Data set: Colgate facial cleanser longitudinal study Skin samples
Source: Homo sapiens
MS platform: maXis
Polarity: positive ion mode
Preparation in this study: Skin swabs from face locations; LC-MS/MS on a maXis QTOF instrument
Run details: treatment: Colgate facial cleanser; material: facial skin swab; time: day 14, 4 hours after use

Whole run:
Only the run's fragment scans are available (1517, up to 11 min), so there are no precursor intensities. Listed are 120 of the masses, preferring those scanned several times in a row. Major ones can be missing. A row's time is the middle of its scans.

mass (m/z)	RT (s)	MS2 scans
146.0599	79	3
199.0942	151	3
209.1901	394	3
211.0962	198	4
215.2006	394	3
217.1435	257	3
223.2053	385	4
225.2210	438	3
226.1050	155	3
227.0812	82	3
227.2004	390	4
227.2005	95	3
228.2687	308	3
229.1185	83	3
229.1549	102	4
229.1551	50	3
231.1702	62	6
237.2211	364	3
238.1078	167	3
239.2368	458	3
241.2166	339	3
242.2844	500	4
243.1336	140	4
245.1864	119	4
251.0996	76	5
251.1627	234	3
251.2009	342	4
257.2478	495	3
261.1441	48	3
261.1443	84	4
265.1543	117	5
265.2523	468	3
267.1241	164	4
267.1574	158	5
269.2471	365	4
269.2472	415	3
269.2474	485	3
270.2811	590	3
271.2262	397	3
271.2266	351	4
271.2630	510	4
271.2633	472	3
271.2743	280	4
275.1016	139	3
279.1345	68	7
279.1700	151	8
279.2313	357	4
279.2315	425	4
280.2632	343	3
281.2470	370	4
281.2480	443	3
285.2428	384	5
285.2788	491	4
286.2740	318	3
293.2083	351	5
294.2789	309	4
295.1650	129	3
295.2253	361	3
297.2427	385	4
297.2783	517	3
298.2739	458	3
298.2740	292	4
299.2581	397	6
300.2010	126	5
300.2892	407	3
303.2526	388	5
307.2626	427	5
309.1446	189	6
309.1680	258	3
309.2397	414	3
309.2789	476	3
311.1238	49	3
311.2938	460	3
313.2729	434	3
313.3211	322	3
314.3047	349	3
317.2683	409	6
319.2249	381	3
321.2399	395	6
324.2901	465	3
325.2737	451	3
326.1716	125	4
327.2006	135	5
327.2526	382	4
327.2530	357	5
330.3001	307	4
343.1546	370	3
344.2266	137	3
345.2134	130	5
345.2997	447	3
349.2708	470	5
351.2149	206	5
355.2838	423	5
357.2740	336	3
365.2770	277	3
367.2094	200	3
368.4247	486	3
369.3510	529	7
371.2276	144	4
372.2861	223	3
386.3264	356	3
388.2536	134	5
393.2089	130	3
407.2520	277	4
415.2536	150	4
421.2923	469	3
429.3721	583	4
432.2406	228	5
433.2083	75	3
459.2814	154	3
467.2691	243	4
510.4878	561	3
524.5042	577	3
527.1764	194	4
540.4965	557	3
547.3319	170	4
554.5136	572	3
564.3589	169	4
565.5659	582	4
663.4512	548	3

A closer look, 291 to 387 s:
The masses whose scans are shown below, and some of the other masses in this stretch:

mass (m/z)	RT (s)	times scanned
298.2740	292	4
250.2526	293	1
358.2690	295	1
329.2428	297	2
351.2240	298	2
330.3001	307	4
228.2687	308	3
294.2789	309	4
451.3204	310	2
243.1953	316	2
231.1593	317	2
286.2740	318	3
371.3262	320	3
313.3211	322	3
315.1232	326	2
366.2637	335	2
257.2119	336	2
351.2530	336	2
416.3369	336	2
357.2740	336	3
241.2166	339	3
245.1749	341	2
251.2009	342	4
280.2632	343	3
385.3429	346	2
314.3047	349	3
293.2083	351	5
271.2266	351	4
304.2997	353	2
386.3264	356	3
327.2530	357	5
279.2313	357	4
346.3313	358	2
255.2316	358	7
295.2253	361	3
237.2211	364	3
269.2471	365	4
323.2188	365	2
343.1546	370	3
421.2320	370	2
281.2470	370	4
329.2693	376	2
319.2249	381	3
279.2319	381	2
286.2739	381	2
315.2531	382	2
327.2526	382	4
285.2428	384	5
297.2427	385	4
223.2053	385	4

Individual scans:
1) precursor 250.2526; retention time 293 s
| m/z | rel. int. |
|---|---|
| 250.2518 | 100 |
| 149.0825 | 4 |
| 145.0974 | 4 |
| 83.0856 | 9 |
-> Ion formula C17H32N+; adduct and structure open. (p = 0.93).
Annotated peaks:
83.0856: C6H11+ (loss of C11H21N)
250.2518: C17H32N+ (precursor)

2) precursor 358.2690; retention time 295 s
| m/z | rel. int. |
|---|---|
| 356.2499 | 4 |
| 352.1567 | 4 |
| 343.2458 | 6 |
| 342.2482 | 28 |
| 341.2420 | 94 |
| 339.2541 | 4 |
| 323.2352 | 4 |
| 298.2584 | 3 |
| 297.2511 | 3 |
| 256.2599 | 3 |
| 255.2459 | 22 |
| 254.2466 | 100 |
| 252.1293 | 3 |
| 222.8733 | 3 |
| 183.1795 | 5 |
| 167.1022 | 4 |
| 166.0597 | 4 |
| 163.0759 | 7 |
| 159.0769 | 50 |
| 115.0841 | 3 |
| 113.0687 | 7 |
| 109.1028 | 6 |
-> Ion C18H36N3O4+, likely [M+H]+ of C18H35N3O4; structure open. (p = 0.91). Likely class: Carboxylic acids and derivatives.
Annotated peaks:
159.0769: C6H11N2O3+ (loss of C12H25NO)
163.0759: C10H11O2+
166.0597: C7H8N3O2+
254.2466: C16H32NO+ (loss of C2H4N2O3)
341.2420: C18H33N2O4+ (loss of NH3)
Ranked candidates for C18H35N3O4 [M+H]+:
Citrulline-C12:0, CCCCCCCCCCCC(=O)NC(CCCNC(N)=O)C(=O)O (in silico), p=0.10
not listed, p=0.90

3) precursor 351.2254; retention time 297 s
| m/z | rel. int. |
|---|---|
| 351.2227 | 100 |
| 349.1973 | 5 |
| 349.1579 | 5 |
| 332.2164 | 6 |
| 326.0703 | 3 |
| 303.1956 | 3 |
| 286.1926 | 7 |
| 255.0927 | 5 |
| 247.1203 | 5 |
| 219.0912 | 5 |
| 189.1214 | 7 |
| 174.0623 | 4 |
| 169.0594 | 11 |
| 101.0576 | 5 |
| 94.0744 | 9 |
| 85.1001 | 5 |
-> Ion formula C17H32N2NaO4+; adduct and structure open. This ion alone may not settle the call.

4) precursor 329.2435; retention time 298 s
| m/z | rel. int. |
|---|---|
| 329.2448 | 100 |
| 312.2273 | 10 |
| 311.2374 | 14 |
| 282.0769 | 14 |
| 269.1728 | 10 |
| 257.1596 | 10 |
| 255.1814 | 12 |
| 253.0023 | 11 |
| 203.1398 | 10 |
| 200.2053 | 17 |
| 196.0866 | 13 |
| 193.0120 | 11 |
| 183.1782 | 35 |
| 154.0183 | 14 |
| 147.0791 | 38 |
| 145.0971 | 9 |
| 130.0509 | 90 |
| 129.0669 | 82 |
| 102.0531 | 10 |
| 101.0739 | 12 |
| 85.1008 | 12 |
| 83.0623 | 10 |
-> Likely 5-amino-2-(dodecanoylamino)-5-oxopentanoic acid, CCCCCCCCCCCC(=O)NC(CCC(N)=O)C(=O)O or a close isomer (C17H32N2O4, [M+H]+). (p = 0.75). Likely class: Carboxylic acids and derivatives.
Annotated peaks:
85.1008: C6H13+
129.0669: C5H9N2O2+
130.0509: C5H8NO3+ (loss of C12H25NO)
145.0971: C6H13N2O2+ (loss of C11H20O2)
147.0791: C10H11O+
203.1398: C9H19N2O3+ (loss of C8H14O)
269.1728: C15H25O4+ (loss of C2H8N2)
329.2448: C17H33N2O4+ (precursor)
Ranked candidates for C17H32N2O4 [M+H]+:
5-amino-2-(dodecanoylamino)-5-oxopentanoic acid, CCCCCCCCCCCC(=O)NC(CCC(N)=O)C(=O)O, p=0.38
5-amino-4-(dodecanoylamino)-5-oxopentanoic acid, CCCCCCCCCCCC(=O)NC(CCC(=O)O)C(N)=O, p=0.08
not listed, p=0.54

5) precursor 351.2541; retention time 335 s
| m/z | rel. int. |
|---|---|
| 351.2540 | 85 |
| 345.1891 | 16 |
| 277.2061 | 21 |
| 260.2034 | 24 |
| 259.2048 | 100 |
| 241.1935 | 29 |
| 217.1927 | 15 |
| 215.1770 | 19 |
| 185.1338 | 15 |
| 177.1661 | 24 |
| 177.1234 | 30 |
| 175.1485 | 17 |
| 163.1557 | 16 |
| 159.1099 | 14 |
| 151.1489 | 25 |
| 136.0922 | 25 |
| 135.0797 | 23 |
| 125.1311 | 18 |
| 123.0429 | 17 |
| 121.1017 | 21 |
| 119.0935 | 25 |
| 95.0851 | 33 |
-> Best ion formula, uncertain: C21H35O4+. A better scan would help confirm this.

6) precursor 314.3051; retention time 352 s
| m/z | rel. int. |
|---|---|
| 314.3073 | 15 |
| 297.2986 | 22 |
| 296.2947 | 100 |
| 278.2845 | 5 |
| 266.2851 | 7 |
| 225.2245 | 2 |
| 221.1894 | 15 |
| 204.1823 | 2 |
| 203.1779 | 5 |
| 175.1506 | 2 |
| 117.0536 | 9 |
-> Ion formula C19H40NO2+; adduct and structure open. A better scan would help confirm this. (p = 0.91).
Annotated peaks:
266.2851: C18H36N+ (loss of CH4O2)
278.2845: C19H36N+ (loss of 2 H2O)
296.2947: C19H38NO+ (loss of H2O)
314.3073: C19H40NO2+ (precursor)

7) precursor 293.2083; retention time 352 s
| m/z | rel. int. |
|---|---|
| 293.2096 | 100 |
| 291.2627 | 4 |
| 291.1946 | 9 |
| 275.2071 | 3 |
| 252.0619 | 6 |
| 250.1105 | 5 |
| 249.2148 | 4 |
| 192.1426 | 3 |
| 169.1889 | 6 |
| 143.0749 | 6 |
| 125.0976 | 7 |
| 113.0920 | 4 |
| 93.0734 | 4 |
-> Ion formula C18H29O3+; adduct and structure open. A better scan would help confirm this.

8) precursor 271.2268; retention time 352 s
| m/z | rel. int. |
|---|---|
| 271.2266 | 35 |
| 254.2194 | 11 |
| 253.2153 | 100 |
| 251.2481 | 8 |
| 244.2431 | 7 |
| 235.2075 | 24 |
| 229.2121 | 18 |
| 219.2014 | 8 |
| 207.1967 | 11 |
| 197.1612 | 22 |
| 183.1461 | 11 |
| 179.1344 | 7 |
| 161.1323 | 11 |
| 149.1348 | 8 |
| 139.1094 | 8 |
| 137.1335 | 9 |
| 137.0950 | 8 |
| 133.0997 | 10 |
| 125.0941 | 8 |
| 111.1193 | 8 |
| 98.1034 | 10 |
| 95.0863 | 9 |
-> Ion C16H31O3+, likely [M+H]+ of C16H30O3; structure open. (p = 0.82).
Annotated peaks:
95.0863: C7H11+ (loss of C9H20O3)
137.0950: C9H13O+
137.1335: C10H17+ (loss of C6H14O3)
235.2075: C16H27O+ (loss of 2 H2O)
253.2153: C16H29O2+ (loss of H2O)
271.2266: C16H31O3+ (precursor)
Ranked candidates for C16H30O3 [M+H]+:
8-Oxohexadecanoic acid, CCCCCCCCC(=O)CCCCCCC(=O)O, p=0.04
4-hydroxy-16-methyl-oxacyclohexadecan-2-one, CC1CCCCCCCCCCCC(O)CC(=O)O1, p=0.04
9-Oxohexadecanoic acid, CCCCCCCC(=O)CCCCCCCC(=O)O, p=0.03
not listed, p=0.89

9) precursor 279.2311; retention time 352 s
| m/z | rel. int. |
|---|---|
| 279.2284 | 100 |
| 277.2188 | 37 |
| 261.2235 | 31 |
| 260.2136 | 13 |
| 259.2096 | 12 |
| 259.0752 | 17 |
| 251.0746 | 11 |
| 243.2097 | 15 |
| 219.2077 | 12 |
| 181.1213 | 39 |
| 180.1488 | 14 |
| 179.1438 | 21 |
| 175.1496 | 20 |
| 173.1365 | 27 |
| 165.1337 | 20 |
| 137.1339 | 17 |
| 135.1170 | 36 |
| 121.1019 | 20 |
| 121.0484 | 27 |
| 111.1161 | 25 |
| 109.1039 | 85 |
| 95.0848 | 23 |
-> Mass differences fit 2 H2O to 243.2097. Small ions: 135.1170 C10H15+, 121.1019 C9H13+, 111.1161 C8H15+.

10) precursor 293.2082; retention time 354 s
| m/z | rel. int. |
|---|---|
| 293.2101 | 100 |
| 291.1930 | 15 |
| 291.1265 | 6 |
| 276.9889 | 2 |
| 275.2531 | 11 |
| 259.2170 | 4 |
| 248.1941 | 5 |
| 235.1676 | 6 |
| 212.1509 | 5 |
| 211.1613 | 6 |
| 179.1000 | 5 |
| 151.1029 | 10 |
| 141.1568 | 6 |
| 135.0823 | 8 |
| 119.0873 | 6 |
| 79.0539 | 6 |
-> Comes out with scan 8, and the two masses fit one molecule, C16H30O3, as [M+H]+ there and [M+Na]+ here. From this scan alone: Ion formula C18H29O3+; adduct and structure open. A better scan would help confirm this.

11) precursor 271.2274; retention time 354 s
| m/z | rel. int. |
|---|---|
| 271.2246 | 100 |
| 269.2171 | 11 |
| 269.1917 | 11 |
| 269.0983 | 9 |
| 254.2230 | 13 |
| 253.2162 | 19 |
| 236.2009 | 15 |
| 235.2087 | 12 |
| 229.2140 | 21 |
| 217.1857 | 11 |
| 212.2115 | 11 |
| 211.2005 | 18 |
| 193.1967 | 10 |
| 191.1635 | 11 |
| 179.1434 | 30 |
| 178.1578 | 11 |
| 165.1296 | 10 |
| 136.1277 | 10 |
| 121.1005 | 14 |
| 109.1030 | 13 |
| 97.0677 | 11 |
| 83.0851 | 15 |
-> Ion formula C16H31O3+; adduct and structure open. A better scan would help confirm this.

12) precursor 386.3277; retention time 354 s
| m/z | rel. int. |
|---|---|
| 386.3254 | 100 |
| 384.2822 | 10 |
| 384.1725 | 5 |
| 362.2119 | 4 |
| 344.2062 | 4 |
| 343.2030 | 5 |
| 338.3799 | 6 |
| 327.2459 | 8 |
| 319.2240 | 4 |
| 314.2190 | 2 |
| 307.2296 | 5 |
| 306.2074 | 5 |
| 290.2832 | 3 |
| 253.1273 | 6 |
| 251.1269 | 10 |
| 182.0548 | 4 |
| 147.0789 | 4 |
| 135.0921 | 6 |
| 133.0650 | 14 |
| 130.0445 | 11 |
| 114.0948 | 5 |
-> Best ion formula, uncertain: C22H44NO4+. A better scan would help confirm this.

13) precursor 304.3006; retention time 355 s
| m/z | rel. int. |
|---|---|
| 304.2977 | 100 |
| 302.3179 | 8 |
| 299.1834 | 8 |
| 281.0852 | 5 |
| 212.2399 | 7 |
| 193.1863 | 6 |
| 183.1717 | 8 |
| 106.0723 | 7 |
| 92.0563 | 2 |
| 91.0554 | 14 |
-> Best ion formula, uncertain: C21H38N+.

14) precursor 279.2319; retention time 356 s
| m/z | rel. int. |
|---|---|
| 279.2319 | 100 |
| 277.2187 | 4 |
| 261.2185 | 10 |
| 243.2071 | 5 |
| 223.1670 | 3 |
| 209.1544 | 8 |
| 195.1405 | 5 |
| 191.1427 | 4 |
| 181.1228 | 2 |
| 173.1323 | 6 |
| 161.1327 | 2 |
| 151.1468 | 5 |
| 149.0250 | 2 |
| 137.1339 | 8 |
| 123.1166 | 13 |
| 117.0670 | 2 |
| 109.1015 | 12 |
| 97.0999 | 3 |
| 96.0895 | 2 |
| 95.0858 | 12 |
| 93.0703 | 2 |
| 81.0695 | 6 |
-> Ion formula C18H31O2+; adduct and structure open. (p = 1.00). Likely class: Fatty Acyls.
Annotated peaks:
81.0695: C6H9+ (loss of C12H22O2)
93.0703: C7H9+ (loss of C11H22O2)
95.0858: C7H11+ (loss of C11H20O2)
97.0999: C7H13+ (loss of C11H18O2)
109.1015: C8H13+ (loss of C10H18O2)
123.1166: C9H15+ (loss of C9H16O2)
151.1468: C11H19+ (loss of C7H12O2)
161.1327: C12H17+ (loss of C6H14O2)
181.1228: C11H17O2+ (loss of C7H14)
191.1427: C13H19O+ (loss of C5H12O)
209.1544: C13H21O2+ (loss of C5H10)
279.2319: C18H31O2+ (precursor)

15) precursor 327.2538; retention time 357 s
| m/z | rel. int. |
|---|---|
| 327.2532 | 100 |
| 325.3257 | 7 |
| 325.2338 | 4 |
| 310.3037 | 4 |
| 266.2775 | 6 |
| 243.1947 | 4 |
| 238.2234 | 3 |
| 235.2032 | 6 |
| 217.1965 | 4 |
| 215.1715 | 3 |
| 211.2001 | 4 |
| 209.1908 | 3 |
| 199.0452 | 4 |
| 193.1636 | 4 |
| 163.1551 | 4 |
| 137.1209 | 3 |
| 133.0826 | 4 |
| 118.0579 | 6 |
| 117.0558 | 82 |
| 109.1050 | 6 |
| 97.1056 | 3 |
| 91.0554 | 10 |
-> Ion C19H35O4+, likely [M+H]+ of C19H34O4; structure open. A better scan would help confirm this. (p = 0.73).
Annotated peaks:
91.0554: C7H7+
117.0558: C5H9O3+
209.1908: C14H25O+ (loss of C5H10O3)
217.1965: C16H25+
243.1947: C14H27O3+ (loss of C5H8O)
327.2532: C19H35O4+ (precursor)

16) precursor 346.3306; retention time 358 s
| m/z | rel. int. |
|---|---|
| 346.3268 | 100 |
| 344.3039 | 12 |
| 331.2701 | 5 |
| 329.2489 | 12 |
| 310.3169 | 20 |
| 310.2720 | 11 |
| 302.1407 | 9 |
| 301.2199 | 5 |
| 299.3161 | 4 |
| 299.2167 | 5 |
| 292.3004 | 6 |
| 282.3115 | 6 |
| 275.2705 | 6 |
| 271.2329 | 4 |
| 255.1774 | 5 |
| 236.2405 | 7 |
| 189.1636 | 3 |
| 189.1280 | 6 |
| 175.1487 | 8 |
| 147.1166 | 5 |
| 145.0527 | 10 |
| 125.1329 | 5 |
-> Mass differences fit 3 H2O to 292.3004. Small ions: 125.1329 C9H17+.

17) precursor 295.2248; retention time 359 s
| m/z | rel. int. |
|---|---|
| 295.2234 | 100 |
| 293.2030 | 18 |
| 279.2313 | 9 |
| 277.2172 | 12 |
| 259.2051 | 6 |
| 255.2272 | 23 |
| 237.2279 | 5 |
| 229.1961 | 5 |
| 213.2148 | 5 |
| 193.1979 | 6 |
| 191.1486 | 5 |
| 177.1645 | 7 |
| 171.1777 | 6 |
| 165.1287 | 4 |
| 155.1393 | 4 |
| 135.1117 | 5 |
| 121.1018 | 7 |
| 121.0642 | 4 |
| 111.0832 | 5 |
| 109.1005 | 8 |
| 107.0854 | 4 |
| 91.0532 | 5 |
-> Mass differences fit 2 H2O to 259.2051. Small ions: 107.0854 C8H11+.

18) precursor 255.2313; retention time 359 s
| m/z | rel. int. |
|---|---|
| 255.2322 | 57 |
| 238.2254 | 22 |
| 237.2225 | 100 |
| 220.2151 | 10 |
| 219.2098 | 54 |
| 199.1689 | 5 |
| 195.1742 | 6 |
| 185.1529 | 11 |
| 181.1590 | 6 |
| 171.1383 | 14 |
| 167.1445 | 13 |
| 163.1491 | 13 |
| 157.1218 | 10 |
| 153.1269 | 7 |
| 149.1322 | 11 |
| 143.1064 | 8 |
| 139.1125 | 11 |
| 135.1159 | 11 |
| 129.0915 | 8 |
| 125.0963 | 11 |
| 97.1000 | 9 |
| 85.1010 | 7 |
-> Probably FA 16:1, C16H30O2, as [M+H]+. (p = 0.80).
Annotated peaks:
85.1010: C6H13+ (loss of C10H18O2)
97.1000: C7H13+ (loss of C9H18O2)
125.0963: C8H13O+ (loss of C8H18O)
129.0915: C7H13O2+ (loss of C9H18)
135.1159: C10H15+
139.1125: C9H15O+ (loss of C7H16O)
143.1064: C8H15O2+ (loss of C8H16)
153.1269: C10H17O+ (loss of C6H14O)
157.1218: C9H17O2+ (loss of C7H14)
171.1383: C10H19O2+ (loss of C6H12)
181.1590: C12H21O+ (loss of C4H10O)
185.1529: C11H21O2+ (loss of C5H10)
195.1742: C13H23O+ (loss of C3H8O)
199.1689: C12H23O2+ (loss of C4H8)
219.2098: C16H27+ (loss of 2 H2O)
237.2225: C16H29O+ (loss of H2O)
255.2322: C16H31O2+ (precursor)

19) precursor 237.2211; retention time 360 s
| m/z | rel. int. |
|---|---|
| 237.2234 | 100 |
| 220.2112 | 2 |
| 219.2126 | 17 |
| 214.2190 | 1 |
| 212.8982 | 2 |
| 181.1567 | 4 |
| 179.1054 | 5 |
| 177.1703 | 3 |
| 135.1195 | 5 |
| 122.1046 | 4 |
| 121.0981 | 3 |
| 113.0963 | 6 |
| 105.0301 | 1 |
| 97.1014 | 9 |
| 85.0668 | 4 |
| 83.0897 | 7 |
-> Ion formula C16H29O+; adduct and structure open.

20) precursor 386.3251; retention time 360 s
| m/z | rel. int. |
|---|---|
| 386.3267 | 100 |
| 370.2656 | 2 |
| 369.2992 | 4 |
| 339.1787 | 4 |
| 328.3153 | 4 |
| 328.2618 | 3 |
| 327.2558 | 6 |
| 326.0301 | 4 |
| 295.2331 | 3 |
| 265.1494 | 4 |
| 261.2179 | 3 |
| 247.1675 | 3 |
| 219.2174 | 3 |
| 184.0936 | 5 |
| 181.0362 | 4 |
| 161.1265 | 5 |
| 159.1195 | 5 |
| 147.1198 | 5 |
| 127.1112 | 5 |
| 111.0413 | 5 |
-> Best ion formula, uncertain: C22H44NO4+.

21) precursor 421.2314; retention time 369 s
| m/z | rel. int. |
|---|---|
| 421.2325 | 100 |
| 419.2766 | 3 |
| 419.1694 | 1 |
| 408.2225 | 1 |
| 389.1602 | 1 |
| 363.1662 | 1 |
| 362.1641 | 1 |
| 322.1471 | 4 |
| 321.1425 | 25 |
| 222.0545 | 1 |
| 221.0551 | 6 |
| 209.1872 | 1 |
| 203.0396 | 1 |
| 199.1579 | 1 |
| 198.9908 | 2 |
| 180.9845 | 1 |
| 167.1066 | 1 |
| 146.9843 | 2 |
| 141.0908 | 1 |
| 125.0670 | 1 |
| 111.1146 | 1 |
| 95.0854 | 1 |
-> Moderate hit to Tri(butoxyethyl)phosphate, CCCCOCCOP(=O)(OCCOCCCC)OCCOCCCC; C18H39O7P as [M+Na]+. The formula is firmer than the structure. Belongs to Organic acids and derivatives / Organic phosphoric acids and derivatives.
Annotated peaks:
141.0908: C8H13O2+
146.9843: C4H4O4P+
221.0551: C6H15NaO5P+
321.1425: C12H27NaO6P+ (loss of C6H12O)
421.2325: C18H39NaO7P+ (precursor)

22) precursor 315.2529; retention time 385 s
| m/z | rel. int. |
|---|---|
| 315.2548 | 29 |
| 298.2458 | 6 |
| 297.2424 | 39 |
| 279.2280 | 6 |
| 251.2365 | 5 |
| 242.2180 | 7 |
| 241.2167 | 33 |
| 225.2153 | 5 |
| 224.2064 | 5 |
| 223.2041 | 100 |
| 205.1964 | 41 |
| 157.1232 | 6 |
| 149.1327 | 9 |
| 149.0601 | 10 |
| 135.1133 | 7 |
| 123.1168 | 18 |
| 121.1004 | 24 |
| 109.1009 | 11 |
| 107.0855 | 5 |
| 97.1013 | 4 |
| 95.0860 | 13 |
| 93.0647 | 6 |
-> Ion formula C18H35O4+; adduct and structure open. (p = 1.00). Likely class: Glycerolipids.
Annotated peaks:
95.0860: C7H11+
107.0855: C8H11+
109.1009: C8H13+
121.1004: C9H13+
123.1168: C9H15+ (loss of C9H20O4)
149.1327: C11H17+
157.1232: C9H17O2+ (loss of C9H18O2)
205.1964: C15H25+
223.2041: C15H27O+ (loss of C3H8O3)
241.2167: C15H29O2+ (loss of C3H6O2)
251.2365: C17H31O+ (loss of CH2O2 + H2O)
297.2424: C18H33O3+ (loss of H2O)
315.2548: C18H35O4+ (precursor)

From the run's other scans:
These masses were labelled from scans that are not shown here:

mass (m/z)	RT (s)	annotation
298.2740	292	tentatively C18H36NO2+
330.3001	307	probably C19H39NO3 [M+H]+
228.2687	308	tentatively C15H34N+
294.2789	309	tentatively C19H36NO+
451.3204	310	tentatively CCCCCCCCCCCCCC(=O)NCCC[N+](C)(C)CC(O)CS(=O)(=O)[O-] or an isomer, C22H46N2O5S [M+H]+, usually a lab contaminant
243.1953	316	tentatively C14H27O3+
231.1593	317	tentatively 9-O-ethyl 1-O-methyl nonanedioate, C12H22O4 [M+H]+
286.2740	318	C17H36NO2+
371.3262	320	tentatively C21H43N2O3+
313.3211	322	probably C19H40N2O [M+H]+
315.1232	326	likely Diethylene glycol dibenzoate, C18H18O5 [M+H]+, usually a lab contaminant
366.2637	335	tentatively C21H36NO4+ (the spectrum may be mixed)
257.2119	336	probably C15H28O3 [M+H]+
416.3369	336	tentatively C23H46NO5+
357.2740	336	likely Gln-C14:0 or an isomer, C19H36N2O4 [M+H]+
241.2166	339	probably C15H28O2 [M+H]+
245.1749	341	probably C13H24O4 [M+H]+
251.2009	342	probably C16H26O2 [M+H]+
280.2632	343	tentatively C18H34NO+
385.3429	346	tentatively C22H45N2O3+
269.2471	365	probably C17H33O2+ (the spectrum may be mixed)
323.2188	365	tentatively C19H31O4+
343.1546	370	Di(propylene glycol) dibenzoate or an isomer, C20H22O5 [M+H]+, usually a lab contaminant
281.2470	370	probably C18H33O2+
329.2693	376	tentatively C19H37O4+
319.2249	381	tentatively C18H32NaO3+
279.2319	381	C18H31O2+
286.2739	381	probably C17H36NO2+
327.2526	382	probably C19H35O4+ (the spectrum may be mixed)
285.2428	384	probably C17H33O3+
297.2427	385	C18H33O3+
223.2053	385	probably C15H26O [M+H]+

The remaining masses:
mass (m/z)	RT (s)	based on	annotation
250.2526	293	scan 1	C17H32N+
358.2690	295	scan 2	probably C18H35N3O4 [M+H]+
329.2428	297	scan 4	likely 5-amino-2-(dodecanoylamino)-5-oxopentanoic acid or an isomer, C17H32N2O4 [M+H]+
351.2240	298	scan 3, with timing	probably [M+Na]+ of the molecule that gives 329.2428 (C17H32N2O4)
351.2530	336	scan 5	tentatively C21H35O4+
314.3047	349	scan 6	probably C19H40NO2+
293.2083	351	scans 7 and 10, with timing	probably C18H29O3+, though it may just be [M+Na]+ of the molecule that gives 271.2266 (C16H30O3)
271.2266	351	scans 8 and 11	probably C16H30O3 [M+H]+
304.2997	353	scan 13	tentatively C21H38N+
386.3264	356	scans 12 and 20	tentatively C22H44NO4+
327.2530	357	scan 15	probably C19H34O4 [M+H]+
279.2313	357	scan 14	C18H31O2+
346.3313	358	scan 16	unlabelled
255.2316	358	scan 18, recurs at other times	likely FA 16:1, C16H30O2 [M+H]+ (perhaps background, or a peak's tail)
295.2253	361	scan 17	unlabelled
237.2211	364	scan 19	probably C16H29O+
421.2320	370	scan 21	tentatively Tri(butoxyethyl)phosphate or an isomer, C18H39O7P [M+Na]+, usually a lab contaminant
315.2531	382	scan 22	C18H35O4+

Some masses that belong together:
- At 297 s, 2 masses probably come from one molecule, likely 5-amino-2-(dodecanoylamino)-5-oxopentanoic acid or an isomer (C17H32N2O4): 329.2428 [M+H]+ and 351.2240 [M+Na]+.